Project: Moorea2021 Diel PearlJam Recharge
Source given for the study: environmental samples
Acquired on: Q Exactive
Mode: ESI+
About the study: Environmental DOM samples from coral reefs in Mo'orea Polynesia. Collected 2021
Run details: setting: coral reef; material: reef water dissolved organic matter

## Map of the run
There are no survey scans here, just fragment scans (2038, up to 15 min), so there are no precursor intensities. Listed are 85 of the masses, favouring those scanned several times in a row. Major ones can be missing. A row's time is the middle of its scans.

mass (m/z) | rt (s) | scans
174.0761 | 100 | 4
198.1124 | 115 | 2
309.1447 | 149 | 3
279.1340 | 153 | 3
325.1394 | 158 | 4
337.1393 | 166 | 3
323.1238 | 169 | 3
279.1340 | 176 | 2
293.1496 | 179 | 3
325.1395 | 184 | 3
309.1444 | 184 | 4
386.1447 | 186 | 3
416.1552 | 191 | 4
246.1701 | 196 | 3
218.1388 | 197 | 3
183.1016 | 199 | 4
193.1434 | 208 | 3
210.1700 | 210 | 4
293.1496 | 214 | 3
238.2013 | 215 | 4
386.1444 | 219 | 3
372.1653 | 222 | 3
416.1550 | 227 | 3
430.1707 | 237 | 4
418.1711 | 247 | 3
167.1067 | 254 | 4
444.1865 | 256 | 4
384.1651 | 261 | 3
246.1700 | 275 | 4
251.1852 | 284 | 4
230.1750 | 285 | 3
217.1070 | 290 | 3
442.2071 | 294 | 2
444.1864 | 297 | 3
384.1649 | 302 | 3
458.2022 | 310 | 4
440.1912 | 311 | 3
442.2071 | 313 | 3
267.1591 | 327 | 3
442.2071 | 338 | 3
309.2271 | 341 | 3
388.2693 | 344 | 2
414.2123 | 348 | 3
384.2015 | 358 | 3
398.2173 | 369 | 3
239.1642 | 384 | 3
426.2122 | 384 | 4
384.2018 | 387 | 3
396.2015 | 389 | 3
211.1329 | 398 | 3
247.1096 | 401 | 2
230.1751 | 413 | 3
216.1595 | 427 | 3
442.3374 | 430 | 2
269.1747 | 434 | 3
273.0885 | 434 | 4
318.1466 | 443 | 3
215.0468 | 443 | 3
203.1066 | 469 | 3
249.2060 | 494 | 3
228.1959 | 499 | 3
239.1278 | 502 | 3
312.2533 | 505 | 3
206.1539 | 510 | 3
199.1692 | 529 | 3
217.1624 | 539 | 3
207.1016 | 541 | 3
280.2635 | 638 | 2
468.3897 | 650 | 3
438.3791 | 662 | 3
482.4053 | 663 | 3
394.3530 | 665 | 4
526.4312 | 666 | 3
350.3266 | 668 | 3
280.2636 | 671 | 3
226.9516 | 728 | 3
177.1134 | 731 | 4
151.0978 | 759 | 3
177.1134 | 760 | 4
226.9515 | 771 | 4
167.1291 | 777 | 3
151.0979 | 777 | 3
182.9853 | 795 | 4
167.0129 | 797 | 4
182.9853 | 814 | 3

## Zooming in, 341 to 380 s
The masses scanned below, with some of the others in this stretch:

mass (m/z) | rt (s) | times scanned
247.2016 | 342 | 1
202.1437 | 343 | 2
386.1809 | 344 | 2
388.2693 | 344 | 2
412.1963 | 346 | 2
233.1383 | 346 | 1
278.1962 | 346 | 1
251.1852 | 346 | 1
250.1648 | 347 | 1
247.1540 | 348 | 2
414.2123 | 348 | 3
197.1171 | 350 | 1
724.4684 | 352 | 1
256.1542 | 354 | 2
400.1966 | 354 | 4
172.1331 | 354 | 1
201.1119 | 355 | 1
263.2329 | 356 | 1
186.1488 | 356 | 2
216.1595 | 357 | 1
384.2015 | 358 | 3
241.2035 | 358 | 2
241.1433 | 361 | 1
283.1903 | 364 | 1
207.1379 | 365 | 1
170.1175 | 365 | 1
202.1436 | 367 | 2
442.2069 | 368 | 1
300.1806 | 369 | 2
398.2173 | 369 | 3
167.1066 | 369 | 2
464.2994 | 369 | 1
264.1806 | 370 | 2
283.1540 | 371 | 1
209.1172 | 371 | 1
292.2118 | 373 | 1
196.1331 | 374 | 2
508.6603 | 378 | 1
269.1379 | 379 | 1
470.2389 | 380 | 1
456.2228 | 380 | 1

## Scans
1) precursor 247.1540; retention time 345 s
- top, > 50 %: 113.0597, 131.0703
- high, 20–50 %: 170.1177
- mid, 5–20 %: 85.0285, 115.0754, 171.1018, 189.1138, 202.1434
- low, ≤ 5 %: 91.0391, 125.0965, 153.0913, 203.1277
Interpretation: Ion formula C12H23O5+; adduct and structure open.
Annotated peaks:
85.0285 C4H5O2+ (loss of C8H18O3)
91.0391 C3H7O3+ (loss of C9H16O2)
113.0597 C6H9O2+ (loss of C6H14O3)
115.0754 C6H11O2+ (loss of C6H12O3)
131.0703 C6H11O3+ (loss of C6H12O2)
153.0913 C9H13O2+
171.1018 C9H15O3+ (loss of C3H8O2)
203.1277 C10H19O4+ (loss of C2H4O)

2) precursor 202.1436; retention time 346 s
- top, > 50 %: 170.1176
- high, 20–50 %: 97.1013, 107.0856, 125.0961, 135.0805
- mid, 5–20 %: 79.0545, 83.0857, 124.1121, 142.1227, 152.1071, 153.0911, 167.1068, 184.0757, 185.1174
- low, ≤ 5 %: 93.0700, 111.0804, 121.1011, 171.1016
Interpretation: Ion formula C10H20NO3+; adduct and structure open. Class: Fatty Acyls.
Annotated peaks:
79.0545 C6H7+
83.0857 C6H11+ (loss of C4H9NO3)
93.0700 C7H9+
97.1013 C7H13+ (loss of C3H7NO3)
107.0856 C8H11+
111.0804 C7H11O+ (loss of C3H9NO2)
124.1121 C8H14N+ (loss of C2H6O3)
125.0961 C8H13O+ (loss of C2H7NO2)
135.0805 C9H11O+
142.1227 C8H16NO+ (loss of C2H4O2)
152.1071 C9H14NO+
153.0911 C9H13O2+
167.1068 C10H15O2+ (loss of H2O + NH3)
170.1176 C9H16NO2+ (loss of CH4O)
185.1174 C10H17O3+ (loss of NH3)

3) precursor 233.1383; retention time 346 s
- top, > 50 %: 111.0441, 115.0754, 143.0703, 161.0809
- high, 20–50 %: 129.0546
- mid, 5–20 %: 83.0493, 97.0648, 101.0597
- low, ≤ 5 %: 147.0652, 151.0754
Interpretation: Ion C11H21O5+, likely [M+H]+ of C11H20O5; structure open.
Annotated peaks:
83.0493 C5H7O+ (loss of C6H14O4)
97.0648 C6H9O+ (loss of C5H12O4)
101.0597 C5H9O2+ (loss of C6H12O3)
111.0441 C6H7O2+
115.0754 C6H11O2+ (loss of C5H10O3)
129.0546 C6H9O3+ (loss of C5H12O2)
143.0703 C7H11O3+ (loss of C4H10O2)
147.0652 C6H11O4+ (loss of C5H10O)
161.0809 C7H13O4+ (loss of C4H8O)
Chance of each structure for C11H20O5 [M+H]+:
6-O-(4-hydroxybutyl) 1-O-methyl hexanedioate, COC(=O)CCCCC(=O)OCCCCO: 26%
7-(4-hydroxybutoxy)-7-oxoheptanoic acid, O=C(O)CCCCCC(=O)OCCCCO: 16%
neopentyl glycol adipate, CC(C)(CO)COC(=O)CCCCC(=O)O: 3%
other: 55%

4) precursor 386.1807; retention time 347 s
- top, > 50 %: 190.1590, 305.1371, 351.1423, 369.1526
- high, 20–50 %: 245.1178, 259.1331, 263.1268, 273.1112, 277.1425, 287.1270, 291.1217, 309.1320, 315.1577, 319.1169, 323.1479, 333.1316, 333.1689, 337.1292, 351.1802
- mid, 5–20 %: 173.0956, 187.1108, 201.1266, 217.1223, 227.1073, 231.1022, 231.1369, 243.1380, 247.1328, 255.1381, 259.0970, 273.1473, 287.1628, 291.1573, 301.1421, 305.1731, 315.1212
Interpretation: Ion formula C18H28NO8+; adduct and structure open.

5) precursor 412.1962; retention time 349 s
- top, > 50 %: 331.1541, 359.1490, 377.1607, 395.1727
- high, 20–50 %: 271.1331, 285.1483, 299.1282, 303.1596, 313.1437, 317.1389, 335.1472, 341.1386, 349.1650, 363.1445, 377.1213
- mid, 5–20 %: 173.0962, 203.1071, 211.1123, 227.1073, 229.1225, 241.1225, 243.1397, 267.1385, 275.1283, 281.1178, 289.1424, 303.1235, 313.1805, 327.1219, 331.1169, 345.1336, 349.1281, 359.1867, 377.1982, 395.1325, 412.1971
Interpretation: Ion C20H30NO8+, likely [M+NH4]+ of C20H26O8; structure open.
Annotated peaks:
173.0962 C12H13O+
203.1071 C13H15O2+
211.1123 C15H15O+
229.1225 C15H17O2+ (loss of C5H13NO6)
267.1385 C18H19O2+
271.1331 C17H19O3+
275.1283 C16H19O4+ (loss of C4H11NO4)
281.1178 C18H17O3+
285.1483 C18H21O3+
299.1282 C18H19O4+
303.1235 C17H19O5+
303.1596 C18H23O4+ (loss of C2H7NO4)
313.1437 C19H21O4+
317.1389 C18H21O5+
331.1541 C19H23O5+
341.1386 C20H21O5+
345.1336 C19H21O6+
349.1281 C18H21O7+
349.1650 C19H25O6+ (loss of CH5NO2)
359.1490 C20H23O6+ (loss of 2 H2O + NH3)
363.1445 C19H23O7+
377.1607 C20H25O7+ (loss of H2O + NH3)
412.1971 precursor

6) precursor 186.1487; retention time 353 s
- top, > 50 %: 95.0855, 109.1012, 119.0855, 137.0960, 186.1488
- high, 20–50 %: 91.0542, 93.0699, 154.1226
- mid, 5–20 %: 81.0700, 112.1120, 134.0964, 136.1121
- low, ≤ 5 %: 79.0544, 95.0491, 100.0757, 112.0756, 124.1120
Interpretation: Ion formula C10H20NO2+; adduct and structure open.
Annotated peaks:
81.0700 C6H9+ (loss of C4H11NO2)
91.0542 C7H7+
93.0699 C7H9+
95.0855 C7H11+ (loss of C3H9NO2)
100.0757 C5H10NO+ (loss of C5H10O)
109.1012 C8H13+ (loss of C2H7NO2)
112.1120 C7H14N+ (loss of C3H6O2)
119.0855 C9H11+
134.0964 C9H12N+
136.1121 C9H14N+
137.0960 C9H13O+
154.1226 C9H16NO+ (loss of CH4O)
186.1488 precursor

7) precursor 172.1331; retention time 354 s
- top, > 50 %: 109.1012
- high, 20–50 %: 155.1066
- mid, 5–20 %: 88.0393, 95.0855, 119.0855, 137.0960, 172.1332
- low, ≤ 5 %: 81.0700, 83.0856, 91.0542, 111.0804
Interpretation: Ion C9H18NO2+, likely [M+NH4]+ of C9H14O2; structure open.
Annotated peaks:
81.0700 C6H9+ (loss of C3H9NO2)
83.0856 C6H11+ (loss of C3H7NO2)
95.0855 C7H11+ (loss of C2H7NO2)
109.1012 C8H13+ (loss of CH5NO2)
119.0855 C9H11+ (loss of 2 H2O + NH3)
137.0960 C9H13O+ (loss of H2O + NH3)
155.1066 C9H15O2+ (loss of NH3)
172.1332 precursor

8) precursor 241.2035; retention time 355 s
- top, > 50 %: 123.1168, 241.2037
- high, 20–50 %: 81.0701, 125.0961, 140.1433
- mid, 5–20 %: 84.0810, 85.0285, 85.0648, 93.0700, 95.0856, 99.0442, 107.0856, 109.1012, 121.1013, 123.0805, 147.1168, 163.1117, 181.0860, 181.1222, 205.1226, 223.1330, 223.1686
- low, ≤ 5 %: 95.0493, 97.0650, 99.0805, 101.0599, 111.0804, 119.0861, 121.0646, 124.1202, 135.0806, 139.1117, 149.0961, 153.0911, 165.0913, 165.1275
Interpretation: Low-mass fragments fit 140.1433 C9H18N+, 84.0810 C5H10N+. Possible markers: 84.0810 (lysine or pipecolate immonium). No formula scored well. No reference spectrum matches.

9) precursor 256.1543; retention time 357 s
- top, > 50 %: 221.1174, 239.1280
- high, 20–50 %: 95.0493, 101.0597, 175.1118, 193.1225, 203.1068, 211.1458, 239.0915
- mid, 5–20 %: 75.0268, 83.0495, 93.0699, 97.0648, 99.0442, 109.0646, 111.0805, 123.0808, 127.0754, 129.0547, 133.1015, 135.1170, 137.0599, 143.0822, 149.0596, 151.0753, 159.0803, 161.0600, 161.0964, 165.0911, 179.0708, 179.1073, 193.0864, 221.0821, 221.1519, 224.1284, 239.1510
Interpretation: Ion C13H22NO4+, likely [M+NH4]+ of C13H18O4; structure open.
Annotated peaks:
83.0495 C5H7O+ (loss of C8H15NO3)
93.0699 C7H9+ (loss of C6H13NO4)
95.0493 C6H7O+ (loss of C7H15NO3)
97.0648 C6H9O+ (loss of C7H13NO3)
99.0442 C5H7O2+ (loss of C8H15NO2)
101.0597 C5H9O2+ (loss of C8H13NO2)
109.0646 C7H9O+ (loss of C6H13NO3)
111.0805 C7H11O+ (loss of C6H11NO3)
123.0808 C8H11O+ (loss of C5H11NO3)
127.0754 C7H11O2+ (loss of C6H11NO2)
129.0547 C6H9O3+ (loss of C7H13NO)
133.1015 C10H13+ (loss of C3H9NO4)
135.1170 C10H15+ (loss of C3H7NO4)
137.0599 C8H9O2+ (loss of C5H13NO2)
151.0753 C9H11O2+ (loss of C4H11NO2)
159.0803 C11H11O+
161.0600 C10H9O2+
161.0964 C11H13O+
165.0911 C10H13O2+ (loss of C3H9NO2)
175.1118 C12H15O+
179.0708 C10H11O3+
179.1073 C11H15O2+ (loss of C2H7NO2)
193.0864 C11H13O3+
193.1225 C12H17O2+ (loss of CH5NO2)
203.1068 C13H15O2+ (loss of 2 H2O + NH3)
221.1174 C13H17O3+ (loss of H2O + NH3)
224.1284 C12H18NO3+ (loss of CH4O)
239.1280 C13H19O4+ (loss of NH3)

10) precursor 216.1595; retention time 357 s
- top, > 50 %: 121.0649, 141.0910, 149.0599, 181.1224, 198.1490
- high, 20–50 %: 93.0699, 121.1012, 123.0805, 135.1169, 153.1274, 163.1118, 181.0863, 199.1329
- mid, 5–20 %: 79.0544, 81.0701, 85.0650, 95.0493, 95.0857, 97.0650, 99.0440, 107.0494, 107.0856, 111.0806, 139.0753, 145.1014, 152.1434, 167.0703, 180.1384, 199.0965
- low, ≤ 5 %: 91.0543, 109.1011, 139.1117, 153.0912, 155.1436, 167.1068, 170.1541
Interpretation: Ion formula C11H22NO3+; adduct and structure open.
Annotated peaks:
79.0544 C6H7+
81.0701 C6H9+ (loss of C5H13NO3)
85.0650 C5H9O+ (loss of C6H13NO2)
93.0699 C7H9+
95.0493 C6H7O+
95.0857 C7H11+ (loss of C4H11NO3)
97.0650 C6H9O+ (loss of C5H13NO2)
99.0440 C5H7O2+ (loss of C6H15NO)
107.0494 C7H7O+
107.0856 C8H11+
109.1011 C8H13+ (loss of C3H9NO3)
111.0806 C7H11O+ (loss of C4H11NO2)
121.0649 C8H9O+
121.1012 C9H13+
123.0805 C8H11O+
135.1169 C10H15+
139.0753 C8H11O2+
139.1117 C9H15O+ (loss of C2H7NO2)
141.0910 C8H13O2+ (loss of C3H9NO)
145.1014 C11H13+
152.1434 C10H18N+ (loss of CH2O2 + H2O)
153.0912 C9H13O2+
153.1274 C10H17O+ (loss of CH5NO2)
163.1118 C11H15O+ (loss of 2 H2O + NH3)
167.1068 C10H15O2+
170.1541 C10H20NO+ (loss of CH2O2)
180.1384 C11H18NO+ (loss of 2 H2O)
181.1224 C11H17O2+ (loss of H2O + NH3)
198.1490 C11H20NO2+ (loss of H2O)
199.1329 C11H19O3+ (loss of NH3)

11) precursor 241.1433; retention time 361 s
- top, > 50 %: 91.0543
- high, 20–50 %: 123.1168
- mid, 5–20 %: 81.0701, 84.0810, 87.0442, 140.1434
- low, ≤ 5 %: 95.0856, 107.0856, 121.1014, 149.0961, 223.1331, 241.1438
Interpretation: Ion C13H21O4+, likely [M+H]+ of C13H20O4; structure open.
Annotated peaks:
81.0701 C6H9+ (loss of C7H12O4)
87.0442 C4H7O2+ (loss of C9H14O2)
91.0543 C7H7+ (loss of C6H14O4)
95.0856 C7H11+ (loss of C6H10O4)
123.1168 C9H15+ (loss of C4H6O4)
241.1438 precursor
Chance of each structure for C13H20O4 [M+H]+:
2-[2-(2-phenylmethoxyethoxy)ethoxy]ethanol, OCCOCCOCCOCc1ccccc1: 10%
other: 90%

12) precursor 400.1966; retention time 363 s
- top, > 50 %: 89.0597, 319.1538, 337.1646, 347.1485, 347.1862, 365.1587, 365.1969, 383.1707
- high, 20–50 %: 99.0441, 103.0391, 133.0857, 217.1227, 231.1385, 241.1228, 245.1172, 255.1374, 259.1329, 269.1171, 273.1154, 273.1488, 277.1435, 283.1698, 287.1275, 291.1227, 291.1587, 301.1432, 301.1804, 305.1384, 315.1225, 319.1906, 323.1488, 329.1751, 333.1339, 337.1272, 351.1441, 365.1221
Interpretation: Ion C19H30NO8+, likely [M+NH4]+ of C19H26O8; structure open.
Annotated peaks:
89.0597 C4H9O2+
99.0441 C5H7O2+
103.0391 C4H7O3+
133.0857 C6H13O3+
217.1227 C14H17O2+ (loss of C5H13NO6)
231.1385 C15H19O2+ (loss of C4H11NO6)
241.1228 C16H17O2+
255.1374 C17H19O2+
259.1329 C16H19O3+
269.1171 C17H17O3+
273.1488 C17H21O3+
277.1435 C16H21O4+ (loss of C3H9NO4)
287.1275 C17H19O4+
291.1227 C16H19O5+
291.1587 C17H23O4+ (loss of C2H7NO4)
301.1432 C18H21O4+
305.1384 C17H21O5+
315.1225 C18H19O5+
319.1538 C18H23O5+
323.1488 C17H23O6+ (loss of C2H7NO2)
333.1339 C18H21O6+
337.1646 C18H25O6+ (loss of CH5NO2)
347.1485 C19H23O6+ (loss of 2 H2O + NH3)
351.1441 C18H23O7+
365.1587 C19H25O7+ (loss of H2O + NH3)
383.1707 C19H27O8+ (loss of NH3)

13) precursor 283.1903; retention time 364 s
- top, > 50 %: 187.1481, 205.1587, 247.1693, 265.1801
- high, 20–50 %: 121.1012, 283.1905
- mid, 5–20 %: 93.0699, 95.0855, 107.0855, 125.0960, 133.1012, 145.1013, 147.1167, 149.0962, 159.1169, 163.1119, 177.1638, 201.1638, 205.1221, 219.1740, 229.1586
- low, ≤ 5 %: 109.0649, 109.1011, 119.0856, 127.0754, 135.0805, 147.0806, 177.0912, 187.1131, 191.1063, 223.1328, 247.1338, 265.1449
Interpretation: Ion C16H27O4+, likely [M+H]+ of C16H26O4; structure open.
Annotated peaks:
93.0699 C7H9+ (loss of C9H18O4)
95.0855 C7H11+ (loss of C9H16O4)
107.0855 C8H11+ (loss of C8H16O4)
121.1012 C9H13+ (loss of C7H14O4)
125.0960 C8H13O+ (loss of C8H14O3)
127.0754 C7H11O2+ (loss of C9H16O2)
133.1012 C10H13+ (loss of C6H14O4)
145.1013 C11H13+
147.0806 C10H11O+
147.1167 C11H15+ (loss of C5H12O4)
149.0962 C10H13O+ (loss of C6H14O3)
163.1119 C11H15O+ (loss of C5H12O3)
177.1638 C13H21+ (loss of C3H6O4)
187.1481 C14H19+
201.1638 C15H21+
205.1221 C13H17O2+
205.1587 C14H21O+ (loss of C2H6O3)
219.1740 C15H23O+ (loss of CH2O2 + H2O)
229.1586 C16H21O+ (loss of 3 H2O)
247.1693 C16H23O2+ (loss of 2 H2O)
265.1801 C16H25O3+ (loss of H2O)
283.1905 precursor

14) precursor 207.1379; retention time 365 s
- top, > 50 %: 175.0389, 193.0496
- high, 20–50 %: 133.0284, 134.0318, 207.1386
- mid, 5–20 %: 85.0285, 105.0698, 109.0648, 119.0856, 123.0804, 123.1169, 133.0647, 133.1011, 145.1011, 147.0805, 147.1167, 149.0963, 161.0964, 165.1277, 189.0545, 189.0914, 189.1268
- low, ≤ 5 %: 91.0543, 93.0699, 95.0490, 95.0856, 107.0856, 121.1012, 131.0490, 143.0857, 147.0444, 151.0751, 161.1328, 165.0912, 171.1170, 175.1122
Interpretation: Ion C13H19O2+, likely [M+H]+ of C13H18O2; structure open. Some main peaks are unassigned, so the spectrum may be mixed.

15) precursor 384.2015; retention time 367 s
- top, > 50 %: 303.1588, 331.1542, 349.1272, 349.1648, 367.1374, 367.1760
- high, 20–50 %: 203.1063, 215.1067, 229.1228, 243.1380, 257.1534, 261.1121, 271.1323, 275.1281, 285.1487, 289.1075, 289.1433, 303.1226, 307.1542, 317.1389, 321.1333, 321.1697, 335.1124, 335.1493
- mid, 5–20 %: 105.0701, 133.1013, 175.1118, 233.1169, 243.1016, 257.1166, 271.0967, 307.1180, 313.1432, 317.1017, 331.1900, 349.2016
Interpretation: Ion C19H30NO7+, likely [M+NH4]+ of C19H26O7; structure open.
Annotated peaks:
105.0701 C8H9+
133.1013 C10H13+
175.1118 C12H15O+
203.1063 C13H15O2+ (loss of C6H15NO5)
233.1169 C14H17O3+ (loss of C5H13NO4)
243.1380 C16H19O2+
257.1166 C16H17O3+
257.1534 C17H21O2+
271.0967 C16H15O4+
271.1323 C17H19O3+
275.1281 C16H19O4+
285.1487 C18H21O3+
289.1075 C16H17O5+
289.1433 C17H21O4+
303.1226 C17H19O5+
303.1588 C18H23O4+
307.1180 C16H19O6+
307.1542 C17H23O5+ (loss of C2H7NO2)
313.1432 C19H21O4+
317.1389 C18H21O5+
321.1333 C17H21O6+
321.1697 C18H25O5+ (loss of CH5NO2)
331.1542 C19H23O5+ (loss of 2 H2O + NH3)
335.1493 C18H23O6+
349.1648 C19H25O6+ (loss of H2O + NH3)
367.1760 C19H27O7+ (loss of NH3)

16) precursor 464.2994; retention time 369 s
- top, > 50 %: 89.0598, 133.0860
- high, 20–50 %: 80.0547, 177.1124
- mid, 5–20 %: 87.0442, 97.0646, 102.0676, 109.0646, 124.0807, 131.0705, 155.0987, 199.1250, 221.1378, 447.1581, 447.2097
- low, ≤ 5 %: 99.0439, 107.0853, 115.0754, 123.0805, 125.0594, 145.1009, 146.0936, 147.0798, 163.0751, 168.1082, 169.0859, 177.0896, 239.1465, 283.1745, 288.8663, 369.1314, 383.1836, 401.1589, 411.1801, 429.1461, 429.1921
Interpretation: Low-mass fragments fit 133.0860 C6H13O3+, 131.0705 C6H11O3+, 109.0646 C7H9O+, 97.0646 C6H9O+, 89.0598 C4H9O2+, 87.0442 C4H7O2+. Possible markers: 133.0860 (polyethylene glycol unit), 89.0598 (polyethylene glycol unit). Formula candidates: C26H42NO6+, score 0.10. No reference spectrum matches.

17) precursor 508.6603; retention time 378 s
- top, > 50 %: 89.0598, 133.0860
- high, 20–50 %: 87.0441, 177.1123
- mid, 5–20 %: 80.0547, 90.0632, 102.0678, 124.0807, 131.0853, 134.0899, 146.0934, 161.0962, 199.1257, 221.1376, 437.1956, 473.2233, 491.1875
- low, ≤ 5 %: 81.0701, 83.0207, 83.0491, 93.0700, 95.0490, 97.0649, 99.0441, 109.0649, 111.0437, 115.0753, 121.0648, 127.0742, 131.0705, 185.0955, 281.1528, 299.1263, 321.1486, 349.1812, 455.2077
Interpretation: Low-mass fragments fit 133.0860 C6H13O3+, 131.0853 C10H11+, 89.0598 C4H9O2+, 87.0441 C4H7O2+. Possible markers: 133.0860 (polyethylene glycol unit), 89.0598 (polyethylene glycol unit). No formula scored well. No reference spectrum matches.

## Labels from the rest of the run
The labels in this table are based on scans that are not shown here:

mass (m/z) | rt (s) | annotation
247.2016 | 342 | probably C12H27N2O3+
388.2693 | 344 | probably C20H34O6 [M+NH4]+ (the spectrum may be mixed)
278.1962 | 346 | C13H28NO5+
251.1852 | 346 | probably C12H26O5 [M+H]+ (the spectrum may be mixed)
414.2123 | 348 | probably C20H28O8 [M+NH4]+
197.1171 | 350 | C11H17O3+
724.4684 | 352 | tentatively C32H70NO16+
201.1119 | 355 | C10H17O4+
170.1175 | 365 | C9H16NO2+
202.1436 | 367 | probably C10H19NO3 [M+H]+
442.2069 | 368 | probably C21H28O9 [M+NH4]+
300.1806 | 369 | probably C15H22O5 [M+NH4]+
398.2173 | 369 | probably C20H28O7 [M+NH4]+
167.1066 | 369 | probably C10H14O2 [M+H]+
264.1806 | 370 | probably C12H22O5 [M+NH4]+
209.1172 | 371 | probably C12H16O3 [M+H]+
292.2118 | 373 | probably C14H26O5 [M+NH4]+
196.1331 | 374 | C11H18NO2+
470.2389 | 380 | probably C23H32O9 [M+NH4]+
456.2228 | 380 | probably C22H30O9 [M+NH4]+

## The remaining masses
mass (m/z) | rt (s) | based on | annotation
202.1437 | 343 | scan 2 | C10H20NO3+
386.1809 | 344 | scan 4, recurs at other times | probably C18H28NO8+ (perhaps background, or a peak's tail)
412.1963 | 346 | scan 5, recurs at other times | probably C20H26O8 [M+NH4]+ (perhaps background, or a peak's tail)
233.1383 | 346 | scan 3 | probably C11H20O5 [M+H]+
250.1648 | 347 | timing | probably [M+NH4]+ of the molecule that gives 233.1383 (C11H20O5)
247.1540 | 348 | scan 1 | C12H23O5+
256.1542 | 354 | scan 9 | probably C13H18O4 [M+NH4]+
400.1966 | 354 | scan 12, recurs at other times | probably C19H26O8 [M+NH4]+ (perhaps background, or a peak's tail)
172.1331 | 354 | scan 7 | probably C9H14O2 [M+NH4]+
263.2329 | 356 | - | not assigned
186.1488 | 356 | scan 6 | C10H20NO2+
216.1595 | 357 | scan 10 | C11H22NO3+
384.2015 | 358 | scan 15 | probably C19H26O7 [M+NH4]+
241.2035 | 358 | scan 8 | not assigned
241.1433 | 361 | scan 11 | probably C13H20O4 [M+H]+
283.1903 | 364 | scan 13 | probably C16H26O4 [M+H]+
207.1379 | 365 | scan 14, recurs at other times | probably C13H18O2 [M+H]+ (the spectrum may be mixed) (perhaps background, or a peak's tail)
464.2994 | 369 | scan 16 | not assigned
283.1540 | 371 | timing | probably [M+H]+ of the molecule that gives 300.1806 (C15H22O5)
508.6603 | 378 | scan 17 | not assigned
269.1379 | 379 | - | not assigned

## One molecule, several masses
- At 346 s, 2 masses probably come from one molecule, C11H20O5: 233.1383 [M+H]+ and 250.1648 [M+NH4]+.
- At 369 s, 2 masses probably come from one molecule, C15H22O5: 300.1806 [M+NH4]+ and 283.1540 [M+H]+.